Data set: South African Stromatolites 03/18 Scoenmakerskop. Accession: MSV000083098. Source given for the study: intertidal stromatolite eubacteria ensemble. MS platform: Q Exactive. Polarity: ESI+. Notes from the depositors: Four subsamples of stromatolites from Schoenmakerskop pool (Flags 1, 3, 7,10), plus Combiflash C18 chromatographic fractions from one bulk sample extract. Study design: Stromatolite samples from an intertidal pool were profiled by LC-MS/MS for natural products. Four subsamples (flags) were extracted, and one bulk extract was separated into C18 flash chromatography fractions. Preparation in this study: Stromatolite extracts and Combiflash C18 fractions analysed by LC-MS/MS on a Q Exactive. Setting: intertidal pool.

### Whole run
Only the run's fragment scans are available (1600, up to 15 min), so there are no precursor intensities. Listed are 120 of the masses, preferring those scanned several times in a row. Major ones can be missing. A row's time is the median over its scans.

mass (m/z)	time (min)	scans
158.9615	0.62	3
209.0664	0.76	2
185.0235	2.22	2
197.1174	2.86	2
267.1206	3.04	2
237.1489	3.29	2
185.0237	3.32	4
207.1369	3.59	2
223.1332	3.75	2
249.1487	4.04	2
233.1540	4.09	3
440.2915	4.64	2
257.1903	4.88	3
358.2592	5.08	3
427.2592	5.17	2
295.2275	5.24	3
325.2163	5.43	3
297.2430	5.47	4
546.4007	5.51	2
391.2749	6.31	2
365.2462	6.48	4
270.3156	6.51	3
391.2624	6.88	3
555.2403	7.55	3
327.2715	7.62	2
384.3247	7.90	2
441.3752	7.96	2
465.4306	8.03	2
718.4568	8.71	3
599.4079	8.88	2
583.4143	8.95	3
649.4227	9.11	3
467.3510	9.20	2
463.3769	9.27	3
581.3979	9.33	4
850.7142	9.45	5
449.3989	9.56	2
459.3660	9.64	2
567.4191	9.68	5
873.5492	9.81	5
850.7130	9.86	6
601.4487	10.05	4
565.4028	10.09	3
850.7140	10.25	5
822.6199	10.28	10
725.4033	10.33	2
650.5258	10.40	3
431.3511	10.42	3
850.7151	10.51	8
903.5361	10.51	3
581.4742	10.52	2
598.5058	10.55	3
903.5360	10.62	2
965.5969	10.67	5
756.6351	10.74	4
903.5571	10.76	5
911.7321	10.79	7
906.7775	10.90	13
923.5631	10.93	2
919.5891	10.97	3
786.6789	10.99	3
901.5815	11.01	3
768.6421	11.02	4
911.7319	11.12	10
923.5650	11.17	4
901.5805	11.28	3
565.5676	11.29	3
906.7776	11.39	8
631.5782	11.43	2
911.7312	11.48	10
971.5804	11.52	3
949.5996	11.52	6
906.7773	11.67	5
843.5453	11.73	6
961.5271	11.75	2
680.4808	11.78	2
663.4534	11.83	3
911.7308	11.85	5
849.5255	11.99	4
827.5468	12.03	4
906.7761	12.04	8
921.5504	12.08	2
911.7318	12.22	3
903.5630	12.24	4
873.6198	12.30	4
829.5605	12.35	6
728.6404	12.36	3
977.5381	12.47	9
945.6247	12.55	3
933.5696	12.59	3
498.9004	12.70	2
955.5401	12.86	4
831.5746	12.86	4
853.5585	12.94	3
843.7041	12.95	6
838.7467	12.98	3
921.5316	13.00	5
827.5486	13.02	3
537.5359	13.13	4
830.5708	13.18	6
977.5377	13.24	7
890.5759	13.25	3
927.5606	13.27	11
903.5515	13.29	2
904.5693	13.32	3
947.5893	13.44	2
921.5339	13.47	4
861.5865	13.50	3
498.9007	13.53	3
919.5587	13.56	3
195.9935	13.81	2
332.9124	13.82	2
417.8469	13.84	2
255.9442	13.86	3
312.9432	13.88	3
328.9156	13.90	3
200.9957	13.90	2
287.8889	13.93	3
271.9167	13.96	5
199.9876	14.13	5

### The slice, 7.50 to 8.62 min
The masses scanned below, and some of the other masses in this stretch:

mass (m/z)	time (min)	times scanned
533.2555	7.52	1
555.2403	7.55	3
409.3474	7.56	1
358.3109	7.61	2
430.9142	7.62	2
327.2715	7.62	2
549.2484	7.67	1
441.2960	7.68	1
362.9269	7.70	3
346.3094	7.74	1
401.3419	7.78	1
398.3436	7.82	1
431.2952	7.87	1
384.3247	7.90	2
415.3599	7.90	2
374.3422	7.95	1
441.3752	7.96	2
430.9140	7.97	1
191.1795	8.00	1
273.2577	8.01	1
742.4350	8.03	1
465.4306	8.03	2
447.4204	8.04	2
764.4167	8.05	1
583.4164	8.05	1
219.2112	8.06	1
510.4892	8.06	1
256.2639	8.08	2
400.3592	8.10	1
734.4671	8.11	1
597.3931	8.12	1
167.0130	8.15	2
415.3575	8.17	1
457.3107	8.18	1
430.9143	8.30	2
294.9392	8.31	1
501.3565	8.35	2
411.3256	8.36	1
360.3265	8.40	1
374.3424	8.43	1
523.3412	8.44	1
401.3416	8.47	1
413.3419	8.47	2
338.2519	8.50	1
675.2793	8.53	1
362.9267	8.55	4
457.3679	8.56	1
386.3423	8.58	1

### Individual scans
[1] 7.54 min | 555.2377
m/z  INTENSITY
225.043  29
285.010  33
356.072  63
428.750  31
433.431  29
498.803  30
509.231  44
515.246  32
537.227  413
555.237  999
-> C33H32N4NaO3+; most likely C33H32N4O3 as [M+Na]+. No structure assigned. Likely class: Tetrapyrroles and derivatives. Another ion of the same compound would help confirm this.
Fragment ions:
  555.237 C33H32N4NaO3+ (precursor)
  537.227 C33H30N4NaO2+ (loss of H2O)
  515.246 C33H31N4O2+ (loss of HNaO)
  509.231 C32H30N4NaO+ (loss of CH2O2)

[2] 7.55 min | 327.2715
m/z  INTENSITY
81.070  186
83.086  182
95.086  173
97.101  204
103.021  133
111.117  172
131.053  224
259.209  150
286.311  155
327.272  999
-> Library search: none. Tentative formulas, best first: C20H39OS+ 0.14. Precursor loses C5H8 to 259.209. Small ions: 111.117 C8H15+, 97.101 C7H13+, 95.086 C7H11+, 83.086 C6H11+, 81.070 C6H9+.

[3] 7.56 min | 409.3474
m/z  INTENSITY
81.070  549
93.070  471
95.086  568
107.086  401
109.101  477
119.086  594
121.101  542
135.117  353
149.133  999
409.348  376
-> Ion formula C29H45O+; adduct and structure open.
Fragment ions:
  409.348 C29H45O+ (precursor)
  149.133 C11H17+
  135.117 C10H15+
  121.101 C9H13+
  119.086 C9H11+
  109.101 C8H13+
  107.086 C8H11+
  95.086 C7H11+
  93.070 C7H9+
  81.070 C6H9+

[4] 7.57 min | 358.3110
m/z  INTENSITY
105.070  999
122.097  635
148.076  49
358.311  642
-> C24H40NO+; most likely C24H39NO as [M+H]+. No structure assigned.
Fragment ions:
  358.311 C24H40NO+ (precursor)
  148.076 C9H10NO+
  122.097 C8H12N+
  105.070 C8H9+

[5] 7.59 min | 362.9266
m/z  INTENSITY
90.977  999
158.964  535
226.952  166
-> Reads as salt cluster ion.

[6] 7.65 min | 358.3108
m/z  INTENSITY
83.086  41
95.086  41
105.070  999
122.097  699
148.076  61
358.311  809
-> C24H40NO+; most likely C24H39NO as [M+H]+. No structure assigned.
Fragment ions:
  358.311 C24H40NO+ (precursor)
  148.076 C9H10NO+
  122.097 C8H12N+
  105.070 C8H9+
  95.086 C7H11+
  83.086 C6H11+

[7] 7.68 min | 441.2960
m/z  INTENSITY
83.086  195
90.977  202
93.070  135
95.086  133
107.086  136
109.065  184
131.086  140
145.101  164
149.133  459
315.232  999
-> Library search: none. No confident formula. Small ions: 149.133 C11H17+, 145.101 C11H13+, 131.086 C10H11+, 109.065 C7H9O+, 107.086 C8H11+, 95.086 C7H11+, 93.070 C7H9+, 83.086 C6H11+.

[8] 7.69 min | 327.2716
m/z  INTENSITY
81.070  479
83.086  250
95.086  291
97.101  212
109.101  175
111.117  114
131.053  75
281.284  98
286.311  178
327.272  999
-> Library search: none. Tentative formulas, best first: C20H39OS+ 0.69. Assuming C20H39OS+: assigned product ions: 281.284 C19H37O+, 131.053 C6H11OS+, 111.117 C8H15+, 109.101 C8H13+, 97.101 C7H13+, 95.086 C7H11+, 83.086 C6H11+, 81.070 C6H9+.

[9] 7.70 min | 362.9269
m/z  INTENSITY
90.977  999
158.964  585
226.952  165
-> Reads as salt cluster ion.

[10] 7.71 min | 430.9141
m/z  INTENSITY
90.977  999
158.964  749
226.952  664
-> Reads as salt cluster ion.

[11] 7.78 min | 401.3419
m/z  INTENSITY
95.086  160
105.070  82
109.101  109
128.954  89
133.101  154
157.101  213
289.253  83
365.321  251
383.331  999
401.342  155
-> C27H45O2+; most likely C27H44O2 as [M+H]+. No structure assigned. Likely class: Steroids and steroid derivatives.
Chance of each structure for C27H44O2 [M+H]+:
  0.05 cholesta-5,7-dien-3beta,25-diol, CC(CCCC(C)(C)O)C1CCC2C3=CC=C4CC(O)CCC4(C)C3CCC21C
  0.04 alfacalcidol, C=C1C(=CC=C2CCCC3(C)C2CCC3C(C)CCCC(C)C)CC(O)CC1O
  0.04 CC(C)CCCC(C)C1CCC2C3=C(C(=O)CC21C)C1(C)CCC(O)CC1CC3
  0.87 not listed
Fragment ions:
  401.342 C27H45O2+ (precursor)
  383.331 C27H43O+ (loss of H2O)
  365.321 C27H41+ (loss of 2 H2O)
  289.253 C20H33O+
  157.101 C12H13+
  133.101 C10H13+
  109.101 C8H13+
  105.070 C8H9+
  95.086 C7H11+

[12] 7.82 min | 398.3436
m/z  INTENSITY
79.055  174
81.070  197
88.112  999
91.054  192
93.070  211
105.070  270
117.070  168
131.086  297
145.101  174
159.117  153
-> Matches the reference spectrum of *NCCCCC with * = one 22:6 acyl chain: C27H43NO, ion [M+H]+.
Fragment ions:
  159.117 C12H15+
  145.101 C11H13+
  131.086 C10H11+
  117.070 C9H9+
  105.070 C8H9+
  93.070 C7H9+
  91.054 C7H7+
  88.112 C5H14N+
  81.070 C6H9+
  79.055 C6H7+

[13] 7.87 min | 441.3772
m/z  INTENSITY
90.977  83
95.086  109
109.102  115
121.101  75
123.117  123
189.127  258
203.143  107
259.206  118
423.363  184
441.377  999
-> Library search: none. No confident formula. Small ions: 123.117 C9H15+, 121.101 C9H13+, 109.102 C8H13+, 95.086 C7H11+.

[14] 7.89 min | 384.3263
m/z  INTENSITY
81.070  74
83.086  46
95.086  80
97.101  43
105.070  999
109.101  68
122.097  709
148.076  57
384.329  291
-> C26H42NO+; most likely C26H41NO as [M+H]+. No structure assigned. Likely class: Fatty Acyls.
Fragment ions:
  384.329 C26H42NO+ (precursor)
  148.076 C9H10NO+
  122.097 C8H12N+
  109.101 C8H13+
  105.070 C8H9+
  97.101 C7H13+
  95.086 C7H11+
  83.086 C6H11+
  81.070 C6H9+

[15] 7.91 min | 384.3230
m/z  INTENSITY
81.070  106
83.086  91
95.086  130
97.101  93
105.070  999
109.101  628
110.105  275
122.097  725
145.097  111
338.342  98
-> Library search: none. Tentative formulas, best first: C21H42N3O3+ 0.25. Small ions: 145.097 C6H13N2O2+, 122.097 C8H12N+, 109.101 C8H13+, 105.070 C8H9+, 97.101 C7H13+, 95.086 C7H11+, 83.086 C6H11+, 81.070 C6H9+.

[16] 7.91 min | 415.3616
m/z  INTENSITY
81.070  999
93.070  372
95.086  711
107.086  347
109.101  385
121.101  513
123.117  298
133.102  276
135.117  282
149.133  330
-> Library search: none. Tentative formulas, best first: C25H51O2S+ 0.15. Small ions: 149.133 C11H17+, 135.117 C10H15+, 133.102 C10H13+, 123.117 C9H15+, 121.101 C9H13+, 109.101 C8H13+, 107.086 C8H11+, 95.086 C7H11+, 93.070 C7H9+, 81.070 C6H9+.

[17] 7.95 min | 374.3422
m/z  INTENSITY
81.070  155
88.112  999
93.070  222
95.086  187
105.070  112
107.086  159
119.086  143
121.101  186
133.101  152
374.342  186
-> C25H44NO+; most likely C25H43NO as [M+H]+. No structure assigned. Likely class: Fatty Acyls.
Chance of each structure for C25H43NO [M+H]+:
  0.17 CCCCC=CCC=CCC=CCC=CCCCCC(=O)NCCCCC (in silico)
  0.83 not listed
Fragment ions:
  374.342 C25H44NO+ (precursor)
  133.101 C10H13+
  121.101 C9H13+
  119.086 C9H11+
  107.086 C8H11+
  105.070 C8H9+
  95.086 C7H11+
  93.070 C7H9+
  88.112 C5H14N+
  81.070 C6H9+

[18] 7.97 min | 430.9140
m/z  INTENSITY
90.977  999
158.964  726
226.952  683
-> Reads as salt cluster ion.

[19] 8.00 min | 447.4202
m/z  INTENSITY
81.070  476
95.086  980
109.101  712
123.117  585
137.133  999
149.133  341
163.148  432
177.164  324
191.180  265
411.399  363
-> C30H55O2+; most likely C30H54O2 as [M+H]+. No structure assigned. Likely class: Prenol lipids.
Chance of each structure for C30H54O2 [M+H]+:
  0.11 CC(=CCCC1C(C)(O)CCC2C(C)(C)CCCC21C)CCC1C(C)(C)CCCC1(C)O
  0.05 CC1(C)CCCC2(C)C1CCC(C)(O)C2CCC1C(C)(O)CCC2C(C)(C)CCCC21C
  0.84 not listed
Fragment ions:
  411.399 C30H51+ (loss of 2 H2O)
  191.180 C14H23+
  177.164 C13H21+
  163.148 C12H19+
  149.133 C11H17+
  137.133 C10H17+
  123.117 C9H15+
  109.101 C8H13+
  95.086 C7H11+
  81.070 C6H9+

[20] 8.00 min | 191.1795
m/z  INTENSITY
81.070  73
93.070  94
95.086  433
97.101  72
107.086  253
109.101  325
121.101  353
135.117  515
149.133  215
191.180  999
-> Ion formula C14H23+; adduct and structure open.
Fragment ions:
  191.180 C14H23+ (precursor)
  149.133 C11H17+ (loss of C3H6)
  135.117 C10H15+ (loss of C4H8)
  121.101 C9H13+ (loss of C5H10)
  109.101 C8H13+ (loss of C6H10)
  107.086 C8H11+ (loss of C6H12)
  97.101 C7H13+ (loss of C7H10)
  95.086 C7H11+ (loss of C7H12)
  93.070 C7H9+ (loss of C7H14)
  81.070 C6H9+

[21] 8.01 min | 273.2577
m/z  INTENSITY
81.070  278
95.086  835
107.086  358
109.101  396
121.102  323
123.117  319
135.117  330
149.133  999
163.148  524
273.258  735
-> Ion formula C20H33+; adduct and structure open.
Fragment ions:
  273.258 C20H33+ (precursor)
  163.148 C12H19+
  149.133 C11H17+
  135.117 C10H15+
  123.117 C9H15+
  121.102 C9H13+
  109.101 C8H13+
  107.086 C8H11+
  95.086 C7H11+
  81.070 C6H9+

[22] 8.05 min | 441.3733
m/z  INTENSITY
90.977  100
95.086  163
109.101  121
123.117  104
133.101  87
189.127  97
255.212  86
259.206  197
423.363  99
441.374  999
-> The ion is best explained as C30H49O2+.
Fragment ions:
  441.374 C30H49O2+ (precursor)
  423.363 C30H47O+ (loss of H2O)
  259.206 C18H27O+
  255.212 C19H27+
  189.127 C13H17O+
  133.101 C10H13+
  123.117 C9H15+
  109.101 C8H13+
  95.086 C7H11+

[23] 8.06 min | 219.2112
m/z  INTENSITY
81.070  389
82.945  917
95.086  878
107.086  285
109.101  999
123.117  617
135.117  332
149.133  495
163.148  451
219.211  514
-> Ion formula C16H27+; adduct and structure open.
Fragment ions:
  219.211 C16H27+ (precursor)
  163.148 C12H19+ (loss of C4H8)
  149.133 C11H17+ (loss of C5H10)
  135.117 C10H15+ (loss of C6H12)
  123.117 C9H15+ (loss of C7H12)
  109.101 C8H13+
  107.086 C8H11+
  95.086 C7H11+
  81.070 C6H9+

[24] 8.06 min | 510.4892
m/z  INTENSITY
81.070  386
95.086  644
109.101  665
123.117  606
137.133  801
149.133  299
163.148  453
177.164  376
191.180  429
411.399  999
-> Level 4: C32H64NO3+.
Fragment ions:
  411.399 C30H51+
  191.180 C14H23+
  177.164 C13H21+
  163.148 C12H19+
  149.133 C11H17+
  137.133 C10H17+
  123.117 C9H15+
  109.101 C8H13+
  95.086 C7H11+
  81.070 C6H9+

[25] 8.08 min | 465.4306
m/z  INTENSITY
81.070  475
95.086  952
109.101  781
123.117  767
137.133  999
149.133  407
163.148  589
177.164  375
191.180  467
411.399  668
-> C30H57O3+; most likely C30H56O3 as [M+H]+. No structure assigned.
Fragment ions:
  411.399 C30H51+ (loss of 3 H2O)
  191.180 C14H23+
  177.164 C13H21+
  163.148 C12H19+
  149.133 C11H17+
  137.133 C10H17+
  123.117 C9H15+
  109.101 C8H13+
  95.086 C7H11+
  81.070 C6H9+

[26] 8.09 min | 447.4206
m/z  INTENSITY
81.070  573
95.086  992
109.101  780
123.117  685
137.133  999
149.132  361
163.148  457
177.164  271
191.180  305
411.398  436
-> Appears at about the same time as scan 25, and the two masses fit one molecule, C30H56O3, as [M+H]+ there and [M+H-H2O]+ here. That would make the ion C30H55O2+.
Chance of each structure for C30H54O2 [M+H]+:
  0.11 CC(=CCCC1C(C)(O)CCC2C(C)(C)CCCC21C)CCC1C(C)(C)CCCC1(C)O
  0.05 CC1(C)CCCC2(C)C1CCC(C)(O)C2CCC1C(C)(O)CCC2C(C)(C)CCCC21C
  0.84 not listed
Fragment ions:
  411.398 C30H51+ (loss of 2 H2O)
  191.180 C14H23+
  177.164 C13H21+
  163.148 C12H19+
  149.132 C11H17+
  137.133 C10H17+
  123.117 C9H15+
  109.101 C8H13+
  95.086 C7H11+
  81.070 C6H9+

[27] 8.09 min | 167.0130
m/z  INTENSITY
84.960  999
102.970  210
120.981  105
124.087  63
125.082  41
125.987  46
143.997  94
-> Reads as inorganic or metal-containing ion.

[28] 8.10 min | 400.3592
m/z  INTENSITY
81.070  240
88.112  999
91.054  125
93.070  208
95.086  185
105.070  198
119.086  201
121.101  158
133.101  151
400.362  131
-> [M+H]+ of C27H45NO. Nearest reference: *NCCCCC with * = one 22:5 acyl chain; the fit is partial. Double-bond position and branching are not determined.
Fragment ions:
  400.362 C27H46NO+ (precursor)
  133.101 C10H13+
  121.101 C9H13+
  119.086 C9H11+
  105.070 C8H9+
  95.086 C7H11+
  93.070 C7H9+
  91.054 C7H7+
  88.112 C5H14N+
  81.070 C6H9+

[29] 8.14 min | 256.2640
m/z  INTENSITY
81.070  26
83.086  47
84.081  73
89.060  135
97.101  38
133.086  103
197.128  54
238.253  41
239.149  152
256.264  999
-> Best ion formula, uncertain: C16H34NO+.

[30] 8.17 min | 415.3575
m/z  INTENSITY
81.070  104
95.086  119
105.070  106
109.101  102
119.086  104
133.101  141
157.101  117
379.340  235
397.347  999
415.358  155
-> Ion formula C28H47O2+; adduct and structure open. Likely class: Steroids and steroid derivatives.
Chance of each structure for C28H46O2 [M+H]+:
  0.09 C=C1C(=CC=C2CCCC3(C)C2CCC3C(C)CCC(C)C(C)C)CC(O)CC1O
  0.08 CC(C)C(C)C(O)CC(C)C1CCC2C3=CC=C4CC(O)CCC4(C)C3CCC21C
  0.04 CC(C)C(C)CCC(C)C1CCC2C3=CCC4CC(O)CCC4(C)C3C(=O)CC21C (in silico)
  0.79 not listed
Fragment ions:
  415.358 C28H47O2+ (precursor)
  397.347 C28H45O+ (loss of H2O)
  157.101 C12H13+
  133.101 C10H13+
  119.086 C9H11+
  109.101 C8H13+
  105.070 C8H9+
  95.086 C7H11+
  81.070 C6H9+

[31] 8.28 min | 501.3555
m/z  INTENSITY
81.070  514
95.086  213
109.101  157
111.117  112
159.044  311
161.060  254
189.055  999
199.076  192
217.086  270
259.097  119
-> Ion formula C31H49O5+; adduct and structure open. Likely class: Prenol lipids.
Fragment ions:
  259.097 C15H15O4+
  217.086 C13H13O3+
  199.076 C13H11O2+
  189.055 C11H9O3+
  161.060 C10H9O2+
  159.044 C10H7O2+
  111.117 C8H15+
  109.101 C8H13+
  95.086 C7H11+
  81.070 C6H9+

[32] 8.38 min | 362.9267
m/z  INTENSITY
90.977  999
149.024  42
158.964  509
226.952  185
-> Reads as salt cluster ion.

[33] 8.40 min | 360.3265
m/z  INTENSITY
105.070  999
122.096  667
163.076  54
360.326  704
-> C24H42NO+; most likely C24H41NO as [M+H]+. No structure assigned. Likely class: Fatty Acyls.
Fragment ions:
  360.326 C24H42NO+ (precursor)
  122.096 C8H12N+
  105.070 C8H9+

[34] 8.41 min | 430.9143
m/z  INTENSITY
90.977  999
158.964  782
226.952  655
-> Reads as salt cluster ion.

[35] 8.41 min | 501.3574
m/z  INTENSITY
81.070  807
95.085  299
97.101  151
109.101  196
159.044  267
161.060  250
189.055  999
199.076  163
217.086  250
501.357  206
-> Ion formula C31H49O5+; adduct and structure open. Likely class: Prenol lipids.
Fragment ions:
  501.357 C31H49O5+ (precursor)
  217.086 C13H13O3+
  199.076 C13H11O2+
  189.055 C11H9O3+
  161.060 C10H9O2+
  159.044 C10H7O2+
  109.101 C8H13+
  97.101 C7H13+
  95.085 C7H11+
  81.070 C6H9+

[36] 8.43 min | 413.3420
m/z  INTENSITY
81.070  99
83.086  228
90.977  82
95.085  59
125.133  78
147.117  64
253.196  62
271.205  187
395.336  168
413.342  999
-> C28H45O2+; most likely C28H44O2 as [M+H]+. No structure assigned. Likely class: Steroids and steroid derivatives.
Chance of each structure for C28H44O2 [M+H]+:
  0.05 25-hydroxyvitamin D2, C=C1CCC(O)CC1=CC=C1CCCC2(C)C1CCC2C(C)C=CC(C)C(C)(C)O
  0.03 CC(C)C(C)C=CC(C)C1CC(=O)C2=C3CCC4CC(O)CCC4(C)C3CCC21C
  0.03 Tylopiol A, CC(C)C(C)C=CC(C)C1CCC2C3=CCC4CC(O)CCC4(C)C(=CCC21C)O3
  0.89 not listed
Fragment ions:
  413.342 C28H45O2+ (precursor)
  271.205 C19H27O+
  253.196 C19H25+
  147.117 C11H15+
  125.133 C9H17+
  95.085 C7H11+
  83.086 C6H11+
  81.070 C6H9+

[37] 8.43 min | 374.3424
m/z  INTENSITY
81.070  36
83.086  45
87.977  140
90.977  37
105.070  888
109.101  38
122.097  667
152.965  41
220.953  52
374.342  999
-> C25H44NO+; most likely C25H43NO as [M+H]+. No structure assigned. Likely class: Fatty Acyls.
Fragment ions:
  374.342 C25H44NO+ (precursor)
  122.097 C8H12N+
  109.101 C8H13+
  105.070 C8H9+
  83.086 C6H11+
  81.070 C6H9+

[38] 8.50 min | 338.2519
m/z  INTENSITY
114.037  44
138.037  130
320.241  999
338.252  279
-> Ion formula C20H36NOS+; adduct and structure open. Likely class: Azoles.
Fragment ions:
  338.252 C20H36NOS+ (precursor)
  320.241 C20H34NS+ (loss of H2O)
  138.037 C7H8NS+
  114.037 C5H8NS+

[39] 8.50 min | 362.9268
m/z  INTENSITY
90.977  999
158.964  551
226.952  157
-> Reads as salt cluster ion.

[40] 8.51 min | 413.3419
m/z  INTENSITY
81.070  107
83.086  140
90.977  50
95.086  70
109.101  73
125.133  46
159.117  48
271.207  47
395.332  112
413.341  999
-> Ion formula C28H45O2+; adduct and structure open. Likely class: Steroids and steroid derivatives.
Fragment ions:
  413.341 C28H45O2+ (precursor)
  395.332 C28H43O+ (loss of H2O)
  159.117 C12H15+
  125.133 C9H17+
  109.101 C8H13+
  95.086 C7H11+
  83.086 C6H11+
  81.070 C6H9+

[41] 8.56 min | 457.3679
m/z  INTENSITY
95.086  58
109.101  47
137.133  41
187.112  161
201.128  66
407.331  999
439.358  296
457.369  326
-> Ion formula C30H49O3+; adduct and structure open.
Fragment ions:
  457.369 C30H49O3+ (precursor)
  439.358 C30H47O2+ (loss of H2O)
  407.331 C29H43O+
  201.128 C14H17O+
  187.112 C13H15O+
  137.133 C10H17+
  109.101 C8H13+
  95.086 C7H11+

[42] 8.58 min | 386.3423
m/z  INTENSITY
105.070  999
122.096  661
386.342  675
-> Tentatively the lipid FA 18:1 amide of phenethylamine (C26H43NO, [M+H]+).
Fragment ions:
  386.342 C26H44NO+ (precursor)
  122.096 C8H12N+
  105.070 C8H9+

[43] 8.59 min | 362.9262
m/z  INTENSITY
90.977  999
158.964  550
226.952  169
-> Reads as salt cluster ion.

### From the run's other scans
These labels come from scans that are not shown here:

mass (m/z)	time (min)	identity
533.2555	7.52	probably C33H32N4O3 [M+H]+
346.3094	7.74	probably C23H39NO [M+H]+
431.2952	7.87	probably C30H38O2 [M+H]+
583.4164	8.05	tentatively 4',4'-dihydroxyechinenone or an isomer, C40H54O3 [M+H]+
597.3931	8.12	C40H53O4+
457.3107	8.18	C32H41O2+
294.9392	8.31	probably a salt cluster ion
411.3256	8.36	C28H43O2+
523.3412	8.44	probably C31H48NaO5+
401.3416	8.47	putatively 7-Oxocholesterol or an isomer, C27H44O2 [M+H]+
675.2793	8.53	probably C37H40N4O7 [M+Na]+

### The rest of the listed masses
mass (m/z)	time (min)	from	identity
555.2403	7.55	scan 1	probably C33H32N4O3 [M+Na]+
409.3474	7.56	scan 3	C29H45O+
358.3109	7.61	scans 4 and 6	probably C24H39NO [M+H]+
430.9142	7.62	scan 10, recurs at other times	probably a salt cluster ion (perhaps background, or a peak's tail)
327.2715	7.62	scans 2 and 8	unknown
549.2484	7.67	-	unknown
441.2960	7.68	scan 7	unknown
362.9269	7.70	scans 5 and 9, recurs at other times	probably a salt cluster ion (perhaps background, or a peak's tail)
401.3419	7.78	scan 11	probably C27H44O2 [M+H]+
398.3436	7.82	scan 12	probably C27H43NO [M+H]+
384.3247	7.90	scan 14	probably C26H41NO [M+H]+
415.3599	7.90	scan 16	unknown
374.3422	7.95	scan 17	probably C25H43NO [M+H]+
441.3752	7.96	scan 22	C30H49O2+
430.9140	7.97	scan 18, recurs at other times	probably a salt cluster ion (perhaps background, or a peak's tail)
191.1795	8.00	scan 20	C14H23+
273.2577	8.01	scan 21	C20H33+
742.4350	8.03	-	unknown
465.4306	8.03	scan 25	probably C30H56O3 [M+H]+
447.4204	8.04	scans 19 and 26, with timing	probably [M+H-H2O]+ of the molecule that gives 465.4306 (C30H56O3)
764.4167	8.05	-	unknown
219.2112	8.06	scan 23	C16H27+
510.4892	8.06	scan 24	C32H64NO3+
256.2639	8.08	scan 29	tentatively C16H34NO+
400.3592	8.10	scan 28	probably C27H45NO [M+H]+
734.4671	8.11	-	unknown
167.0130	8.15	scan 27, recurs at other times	probably an inorganic or metal-containing ion (perhaps background, or a peak's tail)
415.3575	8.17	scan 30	C28H47O2+
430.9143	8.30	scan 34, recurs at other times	probably a salt cluster ion (perhaps background, or a peak's tail)
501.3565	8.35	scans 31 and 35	C31H49O5+
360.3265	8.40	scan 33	probably C24H41NO [M+H]+
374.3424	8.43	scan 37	probably C25H43NO [M+H]+
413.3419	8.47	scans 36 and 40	probably C28H44O2 [M+H]+
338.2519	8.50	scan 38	C20H36NOS+
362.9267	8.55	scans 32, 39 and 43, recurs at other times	probably a salt cluster ion (perhaps background, or a peak's tail)
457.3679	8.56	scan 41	C30H49O3+
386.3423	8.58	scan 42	tentatively FA 18:1 amide of phenethylamine, C26H43NO [M+H]+

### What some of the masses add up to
- At 8.03 min, 2 masses probably come from one molecule, C30H56O3: 465.4306 [M+H]+ and 447.4204 [M+H-H2O]+.